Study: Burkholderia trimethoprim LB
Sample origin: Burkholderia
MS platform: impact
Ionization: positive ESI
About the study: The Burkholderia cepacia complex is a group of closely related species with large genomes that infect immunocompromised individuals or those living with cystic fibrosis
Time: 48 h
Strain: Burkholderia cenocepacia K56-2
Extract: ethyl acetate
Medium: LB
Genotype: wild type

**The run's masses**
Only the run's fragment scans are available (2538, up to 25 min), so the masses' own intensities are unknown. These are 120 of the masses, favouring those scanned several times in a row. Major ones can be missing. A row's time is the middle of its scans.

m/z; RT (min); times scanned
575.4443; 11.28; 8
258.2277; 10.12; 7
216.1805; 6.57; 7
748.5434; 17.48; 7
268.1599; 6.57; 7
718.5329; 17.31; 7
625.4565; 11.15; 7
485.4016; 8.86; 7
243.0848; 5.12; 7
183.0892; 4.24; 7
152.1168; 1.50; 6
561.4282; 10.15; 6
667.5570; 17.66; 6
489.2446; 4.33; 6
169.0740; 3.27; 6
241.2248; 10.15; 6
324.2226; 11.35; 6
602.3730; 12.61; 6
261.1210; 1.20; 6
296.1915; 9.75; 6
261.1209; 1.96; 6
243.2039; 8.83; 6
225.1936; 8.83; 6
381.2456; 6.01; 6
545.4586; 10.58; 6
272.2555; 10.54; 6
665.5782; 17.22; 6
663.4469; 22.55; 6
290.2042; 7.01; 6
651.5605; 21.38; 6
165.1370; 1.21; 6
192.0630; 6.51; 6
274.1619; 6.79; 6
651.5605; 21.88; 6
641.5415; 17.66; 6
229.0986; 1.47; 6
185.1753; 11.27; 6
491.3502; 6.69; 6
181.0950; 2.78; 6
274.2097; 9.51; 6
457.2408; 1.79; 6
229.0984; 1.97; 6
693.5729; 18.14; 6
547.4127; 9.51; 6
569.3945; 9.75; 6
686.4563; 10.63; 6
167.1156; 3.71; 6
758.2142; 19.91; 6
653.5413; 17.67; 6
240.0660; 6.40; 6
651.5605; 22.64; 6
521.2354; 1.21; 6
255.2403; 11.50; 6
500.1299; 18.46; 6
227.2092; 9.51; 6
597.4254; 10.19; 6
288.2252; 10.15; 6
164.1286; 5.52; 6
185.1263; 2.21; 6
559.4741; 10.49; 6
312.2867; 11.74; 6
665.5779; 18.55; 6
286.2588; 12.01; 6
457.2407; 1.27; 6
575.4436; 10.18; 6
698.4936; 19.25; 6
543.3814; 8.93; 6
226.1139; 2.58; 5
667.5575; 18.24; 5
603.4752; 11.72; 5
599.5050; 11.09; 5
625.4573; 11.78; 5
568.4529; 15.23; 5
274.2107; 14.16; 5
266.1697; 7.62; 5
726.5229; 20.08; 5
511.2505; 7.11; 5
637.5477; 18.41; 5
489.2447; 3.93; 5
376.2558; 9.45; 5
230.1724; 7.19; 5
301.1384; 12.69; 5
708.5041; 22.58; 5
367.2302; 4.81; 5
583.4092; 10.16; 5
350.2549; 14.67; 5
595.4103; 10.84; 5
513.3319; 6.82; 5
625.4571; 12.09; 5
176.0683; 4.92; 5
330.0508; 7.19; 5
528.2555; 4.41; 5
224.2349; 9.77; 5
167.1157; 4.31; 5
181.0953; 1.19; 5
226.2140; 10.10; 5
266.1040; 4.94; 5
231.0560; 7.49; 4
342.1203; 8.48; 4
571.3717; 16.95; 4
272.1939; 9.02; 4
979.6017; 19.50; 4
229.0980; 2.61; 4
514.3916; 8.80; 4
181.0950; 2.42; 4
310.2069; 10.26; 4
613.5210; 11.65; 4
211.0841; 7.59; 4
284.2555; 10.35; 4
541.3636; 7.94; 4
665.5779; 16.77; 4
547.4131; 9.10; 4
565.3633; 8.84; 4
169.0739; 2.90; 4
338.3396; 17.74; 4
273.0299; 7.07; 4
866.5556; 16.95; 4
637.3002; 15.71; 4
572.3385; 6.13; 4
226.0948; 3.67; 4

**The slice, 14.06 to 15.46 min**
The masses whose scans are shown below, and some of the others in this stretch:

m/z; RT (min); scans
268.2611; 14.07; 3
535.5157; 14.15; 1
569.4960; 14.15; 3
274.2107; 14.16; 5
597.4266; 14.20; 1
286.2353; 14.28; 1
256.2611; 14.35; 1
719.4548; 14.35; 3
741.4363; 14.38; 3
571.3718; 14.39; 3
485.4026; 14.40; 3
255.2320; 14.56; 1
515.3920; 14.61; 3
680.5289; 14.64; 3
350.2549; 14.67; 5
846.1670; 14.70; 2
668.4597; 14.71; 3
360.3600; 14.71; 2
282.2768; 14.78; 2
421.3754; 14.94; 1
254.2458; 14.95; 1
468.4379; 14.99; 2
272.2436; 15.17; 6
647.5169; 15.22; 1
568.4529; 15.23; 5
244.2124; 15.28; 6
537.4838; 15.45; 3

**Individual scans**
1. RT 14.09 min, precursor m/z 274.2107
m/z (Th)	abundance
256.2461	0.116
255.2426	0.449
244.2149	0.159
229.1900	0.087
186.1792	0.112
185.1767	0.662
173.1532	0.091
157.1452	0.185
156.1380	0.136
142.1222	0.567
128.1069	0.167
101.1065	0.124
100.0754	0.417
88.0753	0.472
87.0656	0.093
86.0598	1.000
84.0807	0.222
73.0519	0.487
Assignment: Likely Fragin, CCCCCCCC(=O)NCC(C(C)C)[N+]([O-])=NO (C13H27N3O3, [M+H]+).
Fragment ions: 84.0807 = C5H10N+; 86.0598 = C4H8NO+; 88.0753 = C4H10NO+; 100.0754 = C5H10NO+; 101.1065 = C5H13N2+; 128.1069 = C7H14NO+; 142.1222 = C8H16NO+; 156.1380 = C9H18NO+; 173.1532 = C10H21O2+; 229.1900 = C12H25N2O2+ (CH3NO lost)
Structure candidates for C13H27N3O3 [M+H]+, most likely first: 0.72 Fragin, CCCCCCCC(=O)NCC(C(C)C)[N+]([O-])=NO; 0.28 other

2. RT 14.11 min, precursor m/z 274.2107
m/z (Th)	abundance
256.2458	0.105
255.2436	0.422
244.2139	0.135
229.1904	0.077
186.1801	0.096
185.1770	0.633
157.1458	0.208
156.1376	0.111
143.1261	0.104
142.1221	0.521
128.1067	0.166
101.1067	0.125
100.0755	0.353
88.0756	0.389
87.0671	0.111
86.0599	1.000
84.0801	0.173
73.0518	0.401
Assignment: Likely Fragin, CCCCCCCC(=O)NCC(C(C)C)[N+]([O-])=NO (C13H27N3O3, [M+H]+).
Fragment ions: 84.0801 = C5H10N+; 86.0599 = C4H8NO+; 88.0756 = C4H10NO+; 100.0755 = C5H10NO+; 101.1067 = C5H13N2+; 128.1067 = C7H14NO+; 142.1221 = C8H16NO+; 156.1376 = C9H18NO+; 229.1904 = C12H25N2O2+ (CH3NO lost)
Structure candidates for C13H27N3O3 [M+H]+, most likely first: 0.72 Fragin, CCCCCCCC(=O)NCC(C(C)C)[N+]([O-])=NO; 0.28 other

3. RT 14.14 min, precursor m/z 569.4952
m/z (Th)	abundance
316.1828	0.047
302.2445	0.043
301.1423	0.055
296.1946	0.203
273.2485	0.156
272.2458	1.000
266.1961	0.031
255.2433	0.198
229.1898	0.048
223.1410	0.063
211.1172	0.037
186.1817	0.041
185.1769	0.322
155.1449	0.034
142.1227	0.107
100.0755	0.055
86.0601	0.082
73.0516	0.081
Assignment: Low-mass fragments fit 142.1227 C8H16NO+, 100.0755 C5H10NO+, 86.0601 C4H8NO+. Formula candidates: C32H65N4O4+, score 0.08. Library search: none.

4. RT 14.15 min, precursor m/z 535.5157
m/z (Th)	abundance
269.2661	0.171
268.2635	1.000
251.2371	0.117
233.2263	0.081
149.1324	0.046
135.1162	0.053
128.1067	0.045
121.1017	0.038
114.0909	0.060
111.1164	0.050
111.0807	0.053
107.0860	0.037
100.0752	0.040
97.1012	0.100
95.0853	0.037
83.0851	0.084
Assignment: Composition C34H67N2O2+; not identified further.
Fragment ions: 83.0851 = C6H11+; 97.1012 = C7H13+; 111.0807 = C7H11O+; 111.1164 = C8H15+; 114.0909 = C6H12NO+; 128.1067 = C7H14NO+; 135.1162 = C10H15+; 149.1324 = C11H17+; 233.2263 = C17H29+; 251.2371 = C17H31O+; 268.2635 = C17H34NO+

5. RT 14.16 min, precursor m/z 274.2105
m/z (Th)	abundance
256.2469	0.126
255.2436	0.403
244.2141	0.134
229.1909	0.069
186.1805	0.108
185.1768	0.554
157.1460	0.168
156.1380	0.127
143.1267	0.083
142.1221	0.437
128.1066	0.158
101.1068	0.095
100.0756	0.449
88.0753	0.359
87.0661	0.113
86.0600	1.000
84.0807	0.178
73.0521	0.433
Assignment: Likely Fragin, CCCCCCCC(=O)NCC(C(C)C)[N+]([O-])=NO (C13H27N3O3, [M+H]+).
Fragment ions: 84.0807 = C5H10N+; 86.0600 = C4H8NO+; 88.0753 = C4H10NO+; 100.0756 = C5H10NO+; 101.1068 = C5H13N2+; 128.1066 = C7H14NO+; 142.1221 = C8H16NO+; 156.1380 = C9H18NO+; 229.1909 = C12H25N2O2+ (CH3NO lost)
Structure candidates for C13H27N3O3 [M+H]+, most likely first: 0.72 Fragin, CCCCCCCC(=O)NCC(C(C)C)[N+]([O-])=NO; 0.28 other

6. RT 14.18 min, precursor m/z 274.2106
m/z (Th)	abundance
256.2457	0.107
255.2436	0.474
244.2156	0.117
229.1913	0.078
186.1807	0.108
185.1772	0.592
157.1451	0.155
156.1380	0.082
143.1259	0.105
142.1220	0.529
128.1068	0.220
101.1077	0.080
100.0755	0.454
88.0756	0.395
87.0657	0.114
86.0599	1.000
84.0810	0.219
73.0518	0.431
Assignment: Likely Fragin, CCCCCCCC(=O)NCC(C(C)C)[N+]([O-])=NO (C13H27N3O3, [M+H]+).
Fragment ions: 84.0810 = C5H10N+; 86.0599 = C4H8NO+; 88.0756 = C4H10NO+; 100.0755 = C5H10NO+; 101.1077 = C5H13N2+; 128.1068 = C7H14NO+; 142.1220 = C8H16NO+; 156.1380 = C9H18NO+; 229.1913 = C12H25N2O2+ (CH3NO lost)
Structure candidates for C13H27N3O3 [M+H]+, most likely first: 0.72 Fragin, CCCCCCCC(=O)NCC(C(C)C)[N+]([O-])=NO; 0.28 other

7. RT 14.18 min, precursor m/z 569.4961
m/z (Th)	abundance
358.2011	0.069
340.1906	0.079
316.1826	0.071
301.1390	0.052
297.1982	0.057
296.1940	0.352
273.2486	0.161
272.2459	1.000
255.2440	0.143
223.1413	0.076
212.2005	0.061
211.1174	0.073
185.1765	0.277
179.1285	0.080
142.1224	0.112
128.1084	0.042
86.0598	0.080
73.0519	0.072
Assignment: Low-mass fragments fit 142.1224 C8H16NO+, 86.0598 C4H8NO+. No confident formula. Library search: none.

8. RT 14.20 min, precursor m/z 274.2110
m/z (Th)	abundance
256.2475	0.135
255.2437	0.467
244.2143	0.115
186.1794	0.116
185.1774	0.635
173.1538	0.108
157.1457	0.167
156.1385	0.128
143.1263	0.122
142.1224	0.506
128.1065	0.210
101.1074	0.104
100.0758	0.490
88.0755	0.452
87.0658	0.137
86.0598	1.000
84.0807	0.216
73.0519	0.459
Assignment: Likely Fragin, CCCCCCCC(=O)NCC(C(C)C)[N+]([O-])=NO (C13H27N3O3, [M+H]+).
Fragment ions: 84.0807 = C5H10N+; 86.0598 = C4H8NO+; 88.0755 = C4H10NO+; 100.0758 = C5H10NO+; 101.1074 = C5H13N2+; 128.1065 = C7H14NO+; 142.1224 = C8H16NO+; 156.1385 = C9H18NO+; 173.1538 = C10H21O2+
Structure candidates for C13H27N3O3 [M+H]+, most likely first: 0.72 Fragin, CCCCCCCC(=O)NCC(C(C)C)[N+]([O-])=NO; 0.28 other

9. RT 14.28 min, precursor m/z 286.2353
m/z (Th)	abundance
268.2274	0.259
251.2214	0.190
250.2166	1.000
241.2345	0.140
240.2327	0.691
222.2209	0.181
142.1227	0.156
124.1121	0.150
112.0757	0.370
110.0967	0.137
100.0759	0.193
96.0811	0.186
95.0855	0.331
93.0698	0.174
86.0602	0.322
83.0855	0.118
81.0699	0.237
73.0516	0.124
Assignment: Likely formula C16H31NO3 ([M+H]+, ion C16H32NO3+).
Fragment ions: 81.0699 = C6H9+; 83.0855 = C6H11+; 86.0602 = C4H8NO+; 93.0698 = C7H9+; 95.0855 = C7H11+; 96.0811 = C6H10N+; 100.0759 = C5H10NO+; 110.0967 = C7H12N+; 112.0757 = C6H10NO+; 124.1121 = C8H14N+; 142.1227 = C8H16NO+; 222.2209 = C15H28N+ (CH2O2 + H2O lost); 240.2327 = C15H30NO+ (CH2O2 lost); 250.2166 = C16H28NO+ (2 H2O lost); 268.2274 = C16H30NO2+ (H2O lost)

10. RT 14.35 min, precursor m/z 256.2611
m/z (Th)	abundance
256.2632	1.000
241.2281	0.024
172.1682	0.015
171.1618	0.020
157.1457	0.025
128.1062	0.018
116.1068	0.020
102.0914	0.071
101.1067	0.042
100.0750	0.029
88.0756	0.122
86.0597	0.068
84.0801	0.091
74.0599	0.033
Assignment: Likely formula C16H33NO ([M+H]+, ion C16H34NO+).
Fragment ions: 74.0599 = C3H8NO+; 84.0801 = C5H10N+; 86.0597 = C4H8NO+; 88.0756 = C4H10NO+; 100.0750 = C5H10NO+; 102.0914 = C5H12NO+; 116.1068 = C6H14NO+; 128.1062 = C7H14NO+; 172.1682 = C10H22NO+ (C6H12 lost); 256.2632 = C16H34NO+ precursor

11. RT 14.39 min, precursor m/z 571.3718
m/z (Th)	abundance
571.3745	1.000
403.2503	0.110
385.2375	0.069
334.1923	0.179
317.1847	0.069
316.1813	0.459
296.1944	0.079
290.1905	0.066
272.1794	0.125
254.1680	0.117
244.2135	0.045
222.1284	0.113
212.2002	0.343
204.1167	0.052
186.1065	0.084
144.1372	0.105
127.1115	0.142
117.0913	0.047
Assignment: Low-mass fragments fit 127.1115 C8H15O+, 117.0913 C6H13O2+. No confident formula. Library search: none.

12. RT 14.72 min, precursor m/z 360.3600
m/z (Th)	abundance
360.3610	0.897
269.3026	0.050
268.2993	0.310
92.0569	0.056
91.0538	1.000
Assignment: [M]+ of C25H46N: Cetalkonium, CCCCCCCCCCCCCCCC[N+](C)(C)Cc1ccccc1, or an isomer much like it. Class: Benzene and substituted derivatives.
Fragment ions: 91.0538 = C7H7+; 268.2993 = C18H38N+ (C7H8 lost); 360.3610 = C25H46N+ precursor

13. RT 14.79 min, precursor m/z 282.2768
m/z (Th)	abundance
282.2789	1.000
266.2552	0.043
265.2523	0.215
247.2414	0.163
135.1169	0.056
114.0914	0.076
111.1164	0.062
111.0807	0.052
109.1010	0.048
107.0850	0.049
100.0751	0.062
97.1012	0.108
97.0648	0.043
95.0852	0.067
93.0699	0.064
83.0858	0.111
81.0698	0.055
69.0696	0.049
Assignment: [M+H]+ of FA 18:1 amide, C18H35NO; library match, given at the level the spectrum supports. Double-bond position and branching are not determined.
Fragment ions: 81.0698 = C6H9+; 83.0858 = C6H11+; 93.0699 = C7H9+; 95.0852 = C7H11+; 97.0648 = C6H9O+; 97.1012 = C7H13+; 100.0751 = C5H10NO+; 107.0850 = C8H11+; 109.1010 = C8H13+; 111.0807 = C7H11O+; 111.1164 = C8H15+; 114.0914 = C6H12NO+; 135.1169 = C10H15+; 247.2414 = C18H31+ (H2O + NH3 lost); 265.2523 = C18H33O+ (NH3 lost); 282.2789 = C18H36NO+ precursor

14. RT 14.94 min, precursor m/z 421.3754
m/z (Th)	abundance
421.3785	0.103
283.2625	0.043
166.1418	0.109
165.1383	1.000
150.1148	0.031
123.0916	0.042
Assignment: Tentative composition C26H49N2O2+.
Fragment ions: 123.0916 = C7H11N2+; 165.1383 = C10H17N2+; 283.2625 = C18H35O2+; 421.3785 = C26H49N2O2+ precursor

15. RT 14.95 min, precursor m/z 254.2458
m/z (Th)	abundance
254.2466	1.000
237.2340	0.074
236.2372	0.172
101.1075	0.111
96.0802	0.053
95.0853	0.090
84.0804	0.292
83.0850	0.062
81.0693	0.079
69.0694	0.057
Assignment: Composition C16H32NO+; not identified further.
Fragment ions: 69.0694 = C5H9+; 81.0693 = C6H9+; 83.0850 = C6H11+; 84.0804 = C5H10N+; 95.0853 = C7H11+; 96.0802 = C6H10N+; 236.2372 = C16H30N+ (H2O lost); 254.2466 = C16H32NO+ precursor

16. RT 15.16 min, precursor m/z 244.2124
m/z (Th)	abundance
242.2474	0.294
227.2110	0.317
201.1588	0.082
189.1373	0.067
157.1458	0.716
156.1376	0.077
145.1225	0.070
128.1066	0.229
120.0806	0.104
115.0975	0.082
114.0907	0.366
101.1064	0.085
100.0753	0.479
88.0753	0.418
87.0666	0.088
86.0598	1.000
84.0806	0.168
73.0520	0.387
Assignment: Low-mass fragments fit 115.0975 C4H11N4+, 101.1064 C5H13N2+. No confident formula. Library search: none.

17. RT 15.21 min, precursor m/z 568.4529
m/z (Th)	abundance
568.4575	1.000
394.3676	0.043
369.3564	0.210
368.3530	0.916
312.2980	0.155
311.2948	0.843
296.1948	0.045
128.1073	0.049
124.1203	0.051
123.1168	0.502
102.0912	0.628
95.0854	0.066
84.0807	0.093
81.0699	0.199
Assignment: Likely formula C33H61NO6 ([M+H]+, ion C33H62NO6+).
Fragment ions: 81.0699 = C6H9+; 84.0807 = C5H10N+; 95.0854 = C7H11+; 102.0912 = C5H12NO+; 123.1168 = C9H15+; 128.1073 = C7H14NO+; 311.2948 = C20H39O2+; 368.3530 = C23H46NO2+; 394.3676 = C25H48NO2+; 568.4575 = C33H62NO6+ precursor
Structure candidates for C33H61NO6 [M+H]+, most likely first: 0.22 CCCCCCCCCCCCCCCCCC(=O)OCCN1C(C)(C)CC(OC(=O)CCC(=O)O)CC1(C)C (in silico); 0.78 other

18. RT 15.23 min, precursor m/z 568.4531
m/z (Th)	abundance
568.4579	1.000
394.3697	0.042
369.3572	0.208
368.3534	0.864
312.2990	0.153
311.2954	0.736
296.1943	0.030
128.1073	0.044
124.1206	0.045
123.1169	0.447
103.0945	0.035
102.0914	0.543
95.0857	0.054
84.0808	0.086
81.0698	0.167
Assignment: Tentative composition C33H62NO6+. This scan alone may not settle the call.

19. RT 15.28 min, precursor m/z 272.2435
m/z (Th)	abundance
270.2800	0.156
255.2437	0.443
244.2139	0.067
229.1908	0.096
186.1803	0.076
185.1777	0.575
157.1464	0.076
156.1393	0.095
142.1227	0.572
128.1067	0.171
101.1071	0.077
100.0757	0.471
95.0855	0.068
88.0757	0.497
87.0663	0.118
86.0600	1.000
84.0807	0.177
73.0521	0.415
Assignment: Low-mass fragments fit 101.1071 C5H13N2+. No confident formula. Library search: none.

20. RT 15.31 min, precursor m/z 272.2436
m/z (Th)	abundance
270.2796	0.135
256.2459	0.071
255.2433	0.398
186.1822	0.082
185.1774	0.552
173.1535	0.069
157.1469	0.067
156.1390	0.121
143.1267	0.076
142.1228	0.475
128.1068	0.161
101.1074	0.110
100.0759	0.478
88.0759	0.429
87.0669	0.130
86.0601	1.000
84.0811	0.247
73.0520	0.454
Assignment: Low-mass fragments fit 101.1074 C5H13N2+. No confident formula. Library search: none.

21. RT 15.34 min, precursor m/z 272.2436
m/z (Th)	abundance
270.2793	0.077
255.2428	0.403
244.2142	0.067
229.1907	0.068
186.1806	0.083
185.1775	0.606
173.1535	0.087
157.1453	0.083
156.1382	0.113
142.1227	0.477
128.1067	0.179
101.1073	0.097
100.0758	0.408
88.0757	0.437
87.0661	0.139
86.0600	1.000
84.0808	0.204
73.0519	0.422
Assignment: Low-mass fragments fit 101.1073 C5H13N2+. No confident formula. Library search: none.

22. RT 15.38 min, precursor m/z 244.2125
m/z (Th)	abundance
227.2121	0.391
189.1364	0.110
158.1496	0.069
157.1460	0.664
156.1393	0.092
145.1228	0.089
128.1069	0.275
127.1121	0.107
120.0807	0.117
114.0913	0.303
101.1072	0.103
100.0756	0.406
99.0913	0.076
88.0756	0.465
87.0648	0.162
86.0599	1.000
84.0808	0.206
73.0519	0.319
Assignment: Low-mass fragments fit 101.1072 C5H13N2+, 99.0913 C5H11N2+. No confident formula. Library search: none.

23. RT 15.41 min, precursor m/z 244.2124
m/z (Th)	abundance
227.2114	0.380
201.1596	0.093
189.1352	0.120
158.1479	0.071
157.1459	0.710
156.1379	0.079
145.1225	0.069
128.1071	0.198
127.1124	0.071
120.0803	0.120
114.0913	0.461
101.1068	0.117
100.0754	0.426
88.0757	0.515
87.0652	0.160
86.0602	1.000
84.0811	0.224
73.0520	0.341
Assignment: Low-mass fragments fit 101.1068 C5H13N2+. No confident formula. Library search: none.

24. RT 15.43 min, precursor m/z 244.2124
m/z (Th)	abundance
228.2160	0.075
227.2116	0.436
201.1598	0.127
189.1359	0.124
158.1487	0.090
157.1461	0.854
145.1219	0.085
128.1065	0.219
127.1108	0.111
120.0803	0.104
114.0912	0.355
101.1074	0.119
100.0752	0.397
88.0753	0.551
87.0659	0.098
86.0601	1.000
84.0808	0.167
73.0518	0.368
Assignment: Low-mass fragments fit 101.1074 C5H13N2+. No confident formula. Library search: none.

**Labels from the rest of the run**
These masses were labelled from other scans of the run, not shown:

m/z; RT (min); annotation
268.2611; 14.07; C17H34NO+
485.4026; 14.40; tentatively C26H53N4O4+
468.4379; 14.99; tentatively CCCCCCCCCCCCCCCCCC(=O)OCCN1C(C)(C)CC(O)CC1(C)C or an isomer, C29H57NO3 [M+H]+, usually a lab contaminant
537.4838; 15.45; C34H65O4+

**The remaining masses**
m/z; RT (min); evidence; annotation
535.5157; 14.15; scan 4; C34H67N2O2+
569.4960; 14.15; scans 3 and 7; unlabelled
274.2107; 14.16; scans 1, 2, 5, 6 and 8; likely Fragin, C13H27N3O3 [M+H]+
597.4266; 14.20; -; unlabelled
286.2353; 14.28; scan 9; probably C16H31NO3 [M+H]+
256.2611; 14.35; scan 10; probably C16H33NO [M+H]+
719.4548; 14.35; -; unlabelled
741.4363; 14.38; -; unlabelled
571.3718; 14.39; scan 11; unlabelled
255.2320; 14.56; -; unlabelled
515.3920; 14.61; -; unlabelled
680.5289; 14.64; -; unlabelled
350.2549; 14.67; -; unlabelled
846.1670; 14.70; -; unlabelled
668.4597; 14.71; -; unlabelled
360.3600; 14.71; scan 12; Cetalkonium or an isomer, C25H46N [M]+, usually a lab contaminant
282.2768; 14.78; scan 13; putatively FA 18:1 amide, C18H35NO [M+H]+, usually a lab contaminant
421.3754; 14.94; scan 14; tentatively C26H49N2O2+
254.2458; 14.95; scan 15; C16H32NO+
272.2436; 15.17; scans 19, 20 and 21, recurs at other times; unlabelled (perhaps background, or a peak's tail)
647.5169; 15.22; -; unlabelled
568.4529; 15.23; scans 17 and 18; probably C33H61NO6 [M+H]+
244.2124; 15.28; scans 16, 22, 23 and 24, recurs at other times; unlabelled (perhaps background, or a peak's tail)